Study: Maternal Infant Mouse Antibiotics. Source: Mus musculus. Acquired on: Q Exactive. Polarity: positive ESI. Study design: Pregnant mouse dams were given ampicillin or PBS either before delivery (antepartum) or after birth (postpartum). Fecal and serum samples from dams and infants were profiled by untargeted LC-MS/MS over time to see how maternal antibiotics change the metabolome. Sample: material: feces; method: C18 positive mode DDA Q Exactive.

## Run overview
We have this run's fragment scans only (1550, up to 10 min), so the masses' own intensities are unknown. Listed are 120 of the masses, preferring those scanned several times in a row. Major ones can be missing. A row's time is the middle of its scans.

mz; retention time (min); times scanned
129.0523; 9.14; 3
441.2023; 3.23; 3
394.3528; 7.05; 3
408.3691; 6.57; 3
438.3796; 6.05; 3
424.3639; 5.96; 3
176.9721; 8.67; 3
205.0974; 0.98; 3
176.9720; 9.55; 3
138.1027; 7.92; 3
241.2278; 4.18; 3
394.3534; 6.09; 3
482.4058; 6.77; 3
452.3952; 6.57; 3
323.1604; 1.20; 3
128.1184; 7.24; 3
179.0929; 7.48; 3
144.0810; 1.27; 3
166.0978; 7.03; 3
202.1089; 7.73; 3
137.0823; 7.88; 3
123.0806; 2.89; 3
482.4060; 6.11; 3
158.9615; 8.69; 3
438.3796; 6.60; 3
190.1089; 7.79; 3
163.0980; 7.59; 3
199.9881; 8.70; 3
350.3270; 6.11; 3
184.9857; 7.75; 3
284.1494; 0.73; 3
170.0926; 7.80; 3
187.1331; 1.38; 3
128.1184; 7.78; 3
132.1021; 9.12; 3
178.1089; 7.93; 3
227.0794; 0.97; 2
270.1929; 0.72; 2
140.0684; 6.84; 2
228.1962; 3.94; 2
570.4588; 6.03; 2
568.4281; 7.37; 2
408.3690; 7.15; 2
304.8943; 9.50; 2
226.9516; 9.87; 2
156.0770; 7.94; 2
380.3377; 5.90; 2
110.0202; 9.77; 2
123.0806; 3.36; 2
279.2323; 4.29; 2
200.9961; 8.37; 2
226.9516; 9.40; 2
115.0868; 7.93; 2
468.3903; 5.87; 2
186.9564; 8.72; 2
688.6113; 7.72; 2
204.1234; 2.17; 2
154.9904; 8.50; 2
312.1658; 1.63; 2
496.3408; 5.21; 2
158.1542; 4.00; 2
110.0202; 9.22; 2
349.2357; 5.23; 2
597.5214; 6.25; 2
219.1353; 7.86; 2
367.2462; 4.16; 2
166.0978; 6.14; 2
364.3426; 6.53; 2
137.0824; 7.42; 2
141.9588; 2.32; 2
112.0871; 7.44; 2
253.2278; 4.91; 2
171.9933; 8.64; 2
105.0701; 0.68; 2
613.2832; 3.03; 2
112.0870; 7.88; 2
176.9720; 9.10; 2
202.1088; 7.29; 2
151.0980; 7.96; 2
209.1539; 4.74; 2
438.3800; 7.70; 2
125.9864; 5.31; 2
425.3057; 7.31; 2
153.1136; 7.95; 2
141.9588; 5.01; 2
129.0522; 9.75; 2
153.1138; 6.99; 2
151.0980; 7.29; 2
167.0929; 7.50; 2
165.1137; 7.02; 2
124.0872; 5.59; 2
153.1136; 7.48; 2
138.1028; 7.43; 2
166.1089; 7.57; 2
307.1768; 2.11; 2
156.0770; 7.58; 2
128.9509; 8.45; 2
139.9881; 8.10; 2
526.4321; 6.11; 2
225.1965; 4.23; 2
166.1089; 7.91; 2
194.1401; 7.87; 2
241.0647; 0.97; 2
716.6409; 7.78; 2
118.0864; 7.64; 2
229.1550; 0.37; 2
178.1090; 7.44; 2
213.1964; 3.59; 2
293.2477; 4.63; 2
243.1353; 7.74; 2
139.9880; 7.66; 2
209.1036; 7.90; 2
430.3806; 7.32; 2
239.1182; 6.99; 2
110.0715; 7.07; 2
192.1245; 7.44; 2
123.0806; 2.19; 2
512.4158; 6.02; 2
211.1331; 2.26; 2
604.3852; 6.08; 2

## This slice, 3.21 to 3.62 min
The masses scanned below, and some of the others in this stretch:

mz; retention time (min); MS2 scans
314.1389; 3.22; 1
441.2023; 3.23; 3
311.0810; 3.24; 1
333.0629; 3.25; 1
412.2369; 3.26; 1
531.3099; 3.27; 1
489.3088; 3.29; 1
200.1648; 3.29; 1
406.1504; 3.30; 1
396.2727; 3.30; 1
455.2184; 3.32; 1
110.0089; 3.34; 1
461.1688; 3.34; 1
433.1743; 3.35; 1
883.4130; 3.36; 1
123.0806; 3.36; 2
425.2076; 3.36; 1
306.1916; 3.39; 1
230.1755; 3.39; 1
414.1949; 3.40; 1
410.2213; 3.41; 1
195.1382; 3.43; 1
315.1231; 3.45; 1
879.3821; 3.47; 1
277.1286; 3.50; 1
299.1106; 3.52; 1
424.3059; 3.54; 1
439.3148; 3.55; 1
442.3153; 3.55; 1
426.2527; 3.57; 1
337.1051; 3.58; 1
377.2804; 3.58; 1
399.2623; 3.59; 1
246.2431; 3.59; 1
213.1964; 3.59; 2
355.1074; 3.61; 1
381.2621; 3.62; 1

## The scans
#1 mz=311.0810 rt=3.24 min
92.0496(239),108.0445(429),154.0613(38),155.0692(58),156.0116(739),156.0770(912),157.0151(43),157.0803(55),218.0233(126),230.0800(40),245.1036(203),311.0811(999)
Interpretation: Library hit: Sulfadimethoxine; C12H14N4O4S; [M+H]+; COc1cc(NS(=O)(=O)c2ccc(N)cc2)nc(OC)n1. Alternative with the same formula: Sulfadoxine (COc1ncnc(NS(=O)(=O)c2ccc(N)cc2)c1OC). Class: Benzenoids / Benzene and substituted derivatives.
Peaks: 311.0811 precursor; 245.1036 C12H13N4O2+ (H2O2S lost); 218.0233 C6H8N3O4S+ (C6H7N lost); 156.0770 C6H10N3O2+; 156.0116 C6H6NO2S+; 154.0613 C6H8N3O2+; 108.0445 C6H6NO+; 92.0496 C6H6N+

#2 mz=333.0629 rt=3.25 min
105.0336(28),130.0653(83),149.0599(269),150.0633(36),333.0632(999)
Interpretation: Appears at about the same time as scan 1, and together they fit one molecule, C12H14N4O4S, as [M+H]+ there and [M+Na]+ here. The ion is then C12H14N4NaO4S+.
Peaks: 333.0632 precursor; 149.0599 C9H9O2+; 130.0653 C9H8N+; 105.0336 C7H5O+

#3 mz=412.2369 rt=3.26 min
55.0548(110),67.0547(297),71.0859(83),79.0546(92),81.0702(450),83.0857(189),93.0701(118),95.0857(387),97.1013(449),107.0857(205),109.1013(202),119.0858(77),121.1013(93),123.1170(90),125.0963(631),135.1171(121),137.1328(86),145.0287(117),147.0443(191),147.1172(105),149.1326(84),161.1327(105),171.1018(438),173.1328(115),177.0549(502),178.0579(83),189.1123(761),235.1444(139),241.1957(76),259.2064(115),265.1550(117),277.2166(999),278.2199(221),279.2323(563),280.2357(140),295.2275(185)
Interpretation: Likely formula C18H34O7S ([M+NH4]+, ion C18H38NO7S+). (p = 0.82).
Peaks: 189.1123 C9H17O4+; 177.0549 C10H9O3+; 173.1328 C13H17+; 171.1018 C9H15O3+; 161.1327 C12H17+; 149.1326 C11H17+; 147.1172 C11H15+; 147.0443 C9H7O2+; 145.0287 C9H5O2+; 137.1328 C10H17+; 135.1171 C10H15+; 125.0963 C8H13O+; 123.1170 C9H15+; 121.1013 C9H13+; 119.0858 C9H11+; 109.1013 C8H13+; 107.0857 C8H11+; 97.1013 C7H13+; 95.0857 C7H11+; 93.0701 C7H9+; 83.0857 C6H11+; 81.0702 C6H9+; 79.0546 C6H7+; 71.0859 C5H11+; 67.0547 C5H7+; 55.0548 C4H7+

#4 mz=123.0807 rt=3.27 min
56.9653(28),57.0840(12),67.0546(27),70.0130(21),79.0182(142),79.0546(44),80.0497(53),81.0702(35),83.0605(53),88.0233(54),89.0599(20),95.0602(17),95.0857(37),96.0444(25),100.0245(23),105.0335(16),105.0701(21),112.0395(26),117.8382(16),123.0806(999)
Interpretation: Ion formula C8H11O+; adduct and structure open. Possibly formed in the source.

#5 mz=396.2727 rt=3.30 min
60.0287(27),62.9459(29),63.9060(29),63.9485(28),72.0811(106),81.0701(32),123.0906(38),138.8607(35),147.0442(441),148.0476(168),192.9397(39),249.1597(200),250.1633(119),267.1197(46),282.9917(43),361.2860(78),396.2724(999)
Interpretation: Low-mass fragments fit 81.0701 C6H9+, 72.0811 C4H10N+.

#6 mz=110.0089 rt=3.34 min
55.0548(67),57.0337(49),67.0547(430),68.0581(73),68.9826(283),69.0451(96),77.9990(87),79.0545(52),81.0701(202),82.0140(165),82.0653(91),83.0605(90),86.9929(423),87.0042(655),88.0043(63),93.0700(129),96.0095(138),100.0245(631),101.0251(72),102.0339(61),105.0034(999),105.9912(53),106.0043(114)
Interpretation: Probably not a sample metabolite as such: magnesium adduct ion, MgC3H4NO2+. (p = 0.88)

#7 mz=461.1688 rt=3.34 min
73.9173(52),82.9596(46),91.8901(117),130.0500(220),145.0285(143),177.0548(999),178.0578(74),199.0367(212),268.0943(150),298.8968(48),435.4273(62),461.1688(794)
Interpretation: Likely formula C24H26N2O6 ([M+Na]+, ion C24H26N2NaO6+). (p = 0.76). Likely class: Cinnamic acids and derivatives.
Peaks: 461.1688 precursor; 268.0943 C14H15NNaO3+; 199.0367 C10H8NaO3+; 177.0548 C10H9O3+; 145.0285 C9H5O2+; 130.0500 C5H8NO3+
Chance of each structure for C24H26N2O6 [M+Na]+: COc1cc(C=CC(=O)NCC=CCNC(=O)C=Cc2ccc(O)c(OC)c2)ccc1O (in silico) (0.10); COc1cc(C=CC(=O)NC2CCC2NC(=O)C=Cc2ccc(O)c(OC)c2)ccc1O (in silico) (0.05); COc1ccc(C=CC(=O)NC2CC(NC(=O)C=Cc3ccc(OC)c(O)c3)C2)cc1O (0.04); COc1cc(C=CC(=O)N2CCN(C(=O)C=Cc3ccc(O)c(OC)c3)CC2)ccc1O (0.03); none of these (0.78)

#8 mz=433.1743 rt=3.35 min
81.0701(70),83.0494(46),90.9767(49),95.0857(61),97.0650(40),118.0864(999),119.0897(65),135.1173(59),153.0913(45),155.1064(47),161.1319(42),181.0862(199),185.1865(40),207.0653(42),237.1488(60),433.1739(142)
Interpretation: Tentatively COc1cc(C=CC(=O)NCCCCNC(=O)C=Cc2ccc(O)cc2)ccc1O (C23H26N2O5, [M+Na]+). (p = 0.59). Likely class: Cinnamic acids and derivatives. This ion alone may not settle the call.
Peaks: 433.1739 precursor; 237.1488 C14H21O3+; 207.0653 C11H11O4+; 181.0862 C10H13O3+; 161.1319 C12H17+; 155.1064 C9H15O2+; 153.0913 C9H13O2+; 135.1173 C10H15+; 118.0864 C5H12NO2+; 97.0650 C6H9O+; 95.0857 C7H11+; 83.0494 C5H7O+; 81.0701 C6H9+

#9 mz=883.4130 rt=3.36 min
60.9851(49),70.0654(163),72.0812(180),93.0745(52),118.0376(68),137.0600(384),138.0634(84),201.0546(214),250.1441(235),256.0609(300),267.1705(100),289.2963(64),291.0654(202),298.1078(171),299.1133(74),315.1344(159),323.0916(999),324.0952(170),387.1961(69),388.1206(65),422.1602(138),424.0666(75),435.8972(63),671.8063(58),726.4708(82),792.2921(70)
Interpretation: Low-mass fragments fit 137.0600 C8H9O2+, 72.0812 C4H10N+, 70.0654 C4H8N+.

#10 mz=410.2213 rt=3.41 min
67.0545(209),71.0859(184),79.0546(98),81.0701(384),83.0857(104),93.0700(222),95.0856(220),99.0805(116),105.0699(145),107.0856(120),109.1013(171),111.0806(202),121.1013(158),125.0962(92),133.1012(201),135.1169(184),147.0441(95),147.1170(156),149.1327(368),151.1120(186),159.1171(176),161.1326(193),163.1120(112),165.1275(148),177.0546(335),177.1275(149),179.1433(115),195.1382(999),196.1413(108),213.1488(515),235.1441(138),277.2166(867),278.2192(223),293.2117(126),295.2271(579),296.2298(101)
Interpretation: Best ion formula, uncertain: C18H36NO7S+. A better scan would help confirm this. (p = 0.87).
Peaks: 213.1488 C12H21O3+; 195.1382 C12H19O2+; 179.1433 C12H19O+; 177.1275 C12H17O+; 177.0546 C10H9O3+; 165.1275 C11H17O+; 163.1120 C11H15O+; 161.1326 C12H17+; 159.1171 C12H15+; 151.1120 C10H15O+; 149.1327 C11H17+; 147.1170 C11H15+; 147.0441 C9H7O2+; 135.1169 C10H15+; 133.1012 C10H13+; 125.0962 C8H13O+; 121.1013 C9H13+; 111.0806 C7H11O+; 109.1013 C8H13+; 107.0856 C8H11+; 105.0699 C8H9+; 99.0805 C6H11O+; 95.0856 C7H11+; 93.0700 C7H9+; 83.0857 C6H11+; 81.0701 C6H9+; 79.0546 C6H7+; 71.0859 C5H11+; 67.0545 C5H7+

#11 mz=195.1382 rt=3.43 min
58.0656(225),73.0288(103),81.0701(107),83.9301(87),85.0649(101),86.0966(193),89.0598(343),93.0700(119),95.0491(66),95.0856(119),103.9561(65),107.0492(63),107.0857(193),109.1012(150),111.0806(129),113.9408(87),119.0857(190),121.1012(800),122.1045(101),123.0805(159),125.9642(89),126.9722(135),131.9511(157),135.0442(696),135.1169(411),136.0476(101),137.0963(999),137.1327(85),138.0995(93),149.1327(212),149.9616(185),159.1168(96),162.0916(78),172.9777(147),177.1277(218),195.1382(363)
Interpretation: Precursor loses H2O to 177.1277, CH2O2 to 149.1327, C2H4O2 to 135.1169. Low-mass fragments fit 149.1327 C11H17+, 137.1327 C10H17+, 137.0963 C9H13O+, 135.1169 C10H15+, 123.0805 C8H11O+, 121.1012 C9H13+, 119.0857 C9H11+, 111.0806 C7H11O+, 109.1012 C8H13+, 107.0857 C8H11+, 107.0492 C7H7O+, 95.0856 C7H11+, 95.0491 C6H7O+, 93.0700 C7H9+, 89.0598 C4H9O2+, 86.0966 C5H12N+, 85.0649 C5H9O+, 81.0701 C6H9+, 73.0288 C3H5O2+, 58.0656 C3H8N+.

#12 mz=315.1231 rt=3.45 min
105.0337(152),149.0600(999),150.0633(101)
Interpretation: [M+H]+ of C18H18O5, probably Diethylene glycol dibenzoate, O=C(OCCOCCOC(=O)c1ccccc1)c1ccccc1. (p = 0.84).
Peaks: 149.0600 C9H9O2+ (piece *CCOC(=O)c1ccccc1); 105.0337 C7H5O+ benzoyl
Chance of each structure for C18H18O5 [M+H]+: Diethylene glycol dibenzoate, O=C(OCCOCCOC(=O)c1ccccc1)c1ccccc1 (0.84); none of these (0.16)

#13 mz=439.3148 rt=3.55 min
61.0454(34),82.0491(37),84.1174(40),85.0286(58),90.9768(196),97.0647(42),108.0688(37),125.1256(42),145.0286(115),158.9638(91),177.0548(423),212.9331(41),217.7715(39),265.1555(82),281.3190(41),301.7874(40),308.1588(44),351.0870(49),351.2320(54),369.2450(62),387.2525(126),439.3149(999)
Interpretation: Low-mass fragments fit 97.0647 C6H9O+, 85.0286 C4H5O2+.

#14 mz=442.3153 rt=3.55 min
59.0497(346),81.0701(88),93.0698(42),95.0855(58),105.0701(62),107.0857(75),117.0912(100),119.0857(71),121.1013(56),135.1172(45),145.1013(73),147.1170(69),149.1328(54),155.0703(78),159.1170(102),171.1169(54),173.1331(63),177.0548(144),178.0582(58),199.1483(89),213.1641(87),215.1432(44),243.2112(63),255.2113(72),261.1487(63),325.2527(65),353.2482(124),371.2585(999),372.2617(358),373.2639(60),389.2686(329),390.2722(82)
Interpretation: [M+NH4]+ of C24H40O6; a weak lead is alpha-Phocaecholic acid, CC(CC(O)C(=O)O)C1CCC2C3C(O)CC4CC(O)CCC4(C)C3CC(O)C12C or something close to it. (p = 0.51). Likely class: Steroids and steroid derivatives.
Peaks: 389.2686 C24H37O4+ (2 H2O + NH3 lost); 371.2585 C24H35O3+; 353.2482 C24H33O2+; 325.2527 C23H33O+; 243.2112 C18H27+; 215.1432 C15H19O+; 213.1641 C16H21+; 199.1483 C15H19+; 177.0548 C10H9O3+; 173.1331 C13H17+; 171.1169 C13H15+; 159.1170 C12H15+; 155.0703 C8H11O3+; 149.1328 C11H17+; 147.1170 C11H15+; 145.1013 C11H13+; 135.1172 C10H15+; 121.1013 C9H13+; 119.0857 C9H11+; 117.0912 C6H13O2+; 107.0857 C8H11+; 105.0701 C8H9+; 95.0855 C7H11+; 93.0698 C7H9+; 81.0701 C6H9+; 59.0497 C3H7O+
Chance of each structure for C24H40O6 [M+NH4]+: alpha-Phocaecholic acid, CC(CC(O)C(=O)O)C1CCC2C3C(O)CC4CC(O)CCC4(C)C3CC(O)C12C (0.28); CC(CC(O)C(=O)O)C1CC(O)C2C3C(O)CC4CC(O)CCC4(C)C3CCC12C (0.11); 1b,3a,7b-Trihydroxy-5b-cholanoic acid, CC12CCC3C(C(O)CC4CC(O)CC(O)C43C)C1CCC2C(O)CCCC(=O)O (0.08); CC(CCC(=O)O)C1CCC2C3C(O)CC4CC(O)CCC4(CO)C3CC(O)C12C (0.04); CC(CCC(=O)O)C1(O)CCC2C3C(O)CC4CC(O)CCC4(C)C3CC(O)C21C (0.03); none of these (0.46)

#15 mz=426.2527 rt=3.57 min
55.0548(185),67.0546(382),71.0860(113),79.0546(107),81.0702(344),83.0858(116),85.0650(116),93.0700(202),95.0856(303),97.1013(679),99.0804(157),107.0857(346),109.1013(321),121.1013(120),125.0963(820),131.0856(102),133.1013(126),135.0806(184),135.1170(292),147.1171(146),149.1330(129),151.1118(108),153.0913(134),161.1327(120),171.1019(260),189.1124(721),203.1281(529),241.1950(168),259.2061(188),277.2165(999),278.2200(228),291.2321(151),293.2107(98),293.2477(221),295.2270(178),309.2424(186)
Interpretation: Low-mass fragments fit 171.1019 C9H15O3+, 161.1327 C12H17+, 153.0913 C9H13O2+, 151.1118 C10H15O+, 149.1330 C11H17+, 147.1171 C11H15+, 135.1170 C10H15+, 135.0806 C9H11O+, 133.1013 C10H13+, 131.0856 C10H11+, 125.0963 C8H13O+, 121.1013 C9H13+, 109.1013 C8H13+, 107.0857 C8H11+, 99.0804 C6H11O+, 97.1013 C7H13+, 95.0856 C7H11+, 93.0700 C7H9+, 85.0650 C5H9O+, 83.0858 C6H11+, 81.0702 C6H9+, 79.0546 C6H7+, 71.0860 C5H11+, 67.0546 C5H7+.

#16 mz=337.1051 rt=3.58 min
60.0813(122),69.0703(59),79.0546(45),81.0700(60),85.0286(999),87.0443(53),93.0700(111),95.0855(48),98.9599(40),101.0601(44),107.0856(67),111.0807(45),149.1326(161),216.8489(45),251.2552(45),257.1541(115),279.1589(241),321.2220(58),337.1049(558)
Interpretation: Best ion formula, uncertain: C18H18NaO5+. A better scan would help confirm this. (p = 0.78).
Peaks: 337.1049 precursor; 111.0807 C7H11O+; 107.0856 C8H11+; 101.0601 C5H9O2+; 95.0855 C7H11+; 93.0700 C7H9+; 87.0443 C4H7O2+; 85.0286 C4H5O2+; 81.0700 C6H9+; 79.0546 C6H7+; 69.0703 C5H9+
Chance of each structure for C18H18O5 [M+Na]+: p-Hydroxyphenethyl trans-ferulate, COc1cc(C=CC(=O)OCCc2ccc(O)cc2)ccc1O (0.04); COc1ccc2c(c1)OCC(Cc1ccc(OC)c(O)c1)C2=O (0.04); [2-(4-methoxyphenyl)acetyl] 2-(4-methoxyphenyl)acetate, COc1ccc(CC(=O)OC(=O)Cc2ccc(OC)cc2)cc1 (0.03); 5-hydroxy-7-methoxy-3-(4-methoxybenzyl)-4-chromanone, COc1ccc(CC2COc3cc(OC)cc(O)c3C2=O)cc1 (0.03); none of these (0.86)

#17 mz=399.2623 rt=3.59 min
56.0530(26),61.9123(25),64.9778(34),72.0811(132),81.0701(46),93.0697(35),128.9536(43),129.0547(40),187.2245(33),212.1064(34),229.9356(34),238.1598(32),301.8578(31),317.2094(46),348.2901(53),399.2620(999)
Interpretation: Best ion formula, uncertain: C22H36N2NaO3+. This ion alone may not settle the call. (p = 0.71).
Peaks: 399.2620 precursor; 317.2094 C18H30NaO3+ (C4H6N2 lost); 212.1064 C14H14NO+; 129.0547 C6H9O3+; 93.0697 C7H9+; 81.0701 C6H9+; 72.0811 C4H10N+

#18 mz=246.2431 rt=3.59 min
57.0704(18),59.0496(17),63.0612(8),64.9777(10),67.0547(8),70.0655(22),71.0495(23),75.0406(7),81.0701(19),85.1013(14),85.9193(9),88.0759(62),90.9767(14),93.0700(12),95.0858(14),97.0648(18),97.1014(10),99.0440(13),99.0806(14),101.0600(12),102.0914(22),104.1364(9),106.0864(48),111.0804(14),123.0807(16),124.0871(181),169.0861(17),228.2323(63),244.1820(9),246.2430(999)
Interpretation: Ion formula C14H32NO2+; adduct and structure open. (p = 1.00). Likely class: Fatty Acyls.
Peaks: 246.2430 precursor; 228.2323 C14H30NO+ (H2O lost); 111.0804 C7H11O+; 101.0600 C5H9O2+; 99.0806 C6H11O+; 97.1014 C7H13+; 97.0648 C6H9O+; 95.0858 C7H11+; 93.0700 C7H9+; 85.1013 C6H13+; 81.0701 C6H9+; 71.0495 C4H7O+; 67.0547 C5H7+; 59.0496 C3H7O+; 57.0704 C4H9+

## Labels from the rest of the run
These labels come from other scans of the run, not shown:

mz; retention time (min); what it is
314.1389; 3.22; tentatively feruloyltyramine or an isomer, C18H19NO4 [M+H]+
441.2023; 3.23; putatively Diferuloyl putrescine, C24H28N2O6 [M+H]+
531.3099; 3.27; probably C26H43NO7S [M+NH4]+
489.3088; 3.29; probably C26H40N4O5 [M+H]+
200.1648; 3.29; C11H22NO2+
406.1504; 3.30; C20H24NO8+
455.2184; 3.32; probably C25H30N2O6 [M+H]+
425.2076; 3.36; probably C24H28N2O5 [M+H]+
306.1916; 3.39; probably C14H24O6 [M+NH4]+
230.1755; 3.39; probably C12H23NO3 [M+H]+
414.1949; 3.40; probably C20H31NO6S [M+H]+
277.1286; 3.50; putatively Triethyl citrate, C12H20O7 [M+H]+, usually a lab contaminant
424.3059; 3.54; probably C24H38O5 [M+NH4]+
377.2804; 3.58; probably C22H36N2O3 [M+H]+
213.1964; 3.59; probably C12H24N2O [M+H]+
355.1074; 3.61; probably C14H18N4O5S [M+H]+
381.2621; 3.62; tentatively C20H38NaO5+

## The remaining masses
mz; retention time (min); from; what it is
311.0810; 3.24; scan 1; putatively Sulfadimethoxine or an isomer, C12H14N4O4S [M+H]+, often an added standard
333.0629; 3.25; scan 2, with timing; probably [M+Na]+ of the molecule that gives 311.0810 (putatively Sulfadimethoxine or an isomer), often an added standard
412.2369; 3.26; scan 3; probably C18H34O7S [M+NH4]+
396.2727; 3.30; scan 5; unlabelled
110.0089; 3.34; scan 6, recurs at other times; probably a magnesium adduct ion (perhaps background, or a peak's tail)
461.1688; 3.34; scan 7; probably C24H26N2O6 [M+Na]+
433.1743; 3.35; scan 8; tentatively COc1cc(C=CC(=O)NCCCCNC(=O)C=Cc2ccc(O)cc2)ccc1O, C23H26N2O5 [M+Na]+
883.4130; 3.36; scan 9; unlabelled
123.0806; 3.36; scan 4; probably C8H11O+
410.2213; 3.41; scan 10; tentatively C18H36NO7S+
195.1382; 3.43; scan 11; unlabelled
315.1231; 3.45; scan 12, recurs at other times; likely Diethylene glycol dibenzoate, C18H18O5 [M+H]+, usually a lab contaminant (perhaps background, or a peak's tail)
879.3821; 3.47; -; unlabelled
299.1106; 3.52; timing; probably [M+Na]+ of the molecule that gives 277.1286 (putatively Triethyl citrate), usually a lab contaminant
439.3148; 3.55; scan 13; unlabelled
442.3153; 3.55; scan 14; tentatively alpha-Phocaecholic acid or an isomer, C24H40O6 [M+NH4]+
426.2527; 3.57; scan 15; unlabelled
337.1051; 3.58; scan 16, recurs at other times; tentatively C18H18NaO5+ (perhaps background, or a peak's tail)
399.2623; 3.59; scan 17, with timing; probably [M+Na]+ of the molecule that gives 377.2804 (C22H36N2O3)
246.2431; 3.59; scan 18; C14H32NO2+

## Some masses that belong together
- At 3.24 min, 2 masses probably come from one molecule, putatively Sulfadimethoxine or an isomer (C12H14N4O4S), often an added standard: 311.0810 [M+H]+ and 333.0629 [M+Na]+.
- At 3.50 min, 2 masses probably come from one molecule, putatively Triethyl citrate (C12H20O7), usually a lab contaminant: 277.1286 [M+H]+ and 299.1106 [M+Na]+.
- At 3.58 min, 2 masses probably come from one molecule, C22H36N2O3: 377.2804 [M+H]+ and 399.2623 [M+Na]+.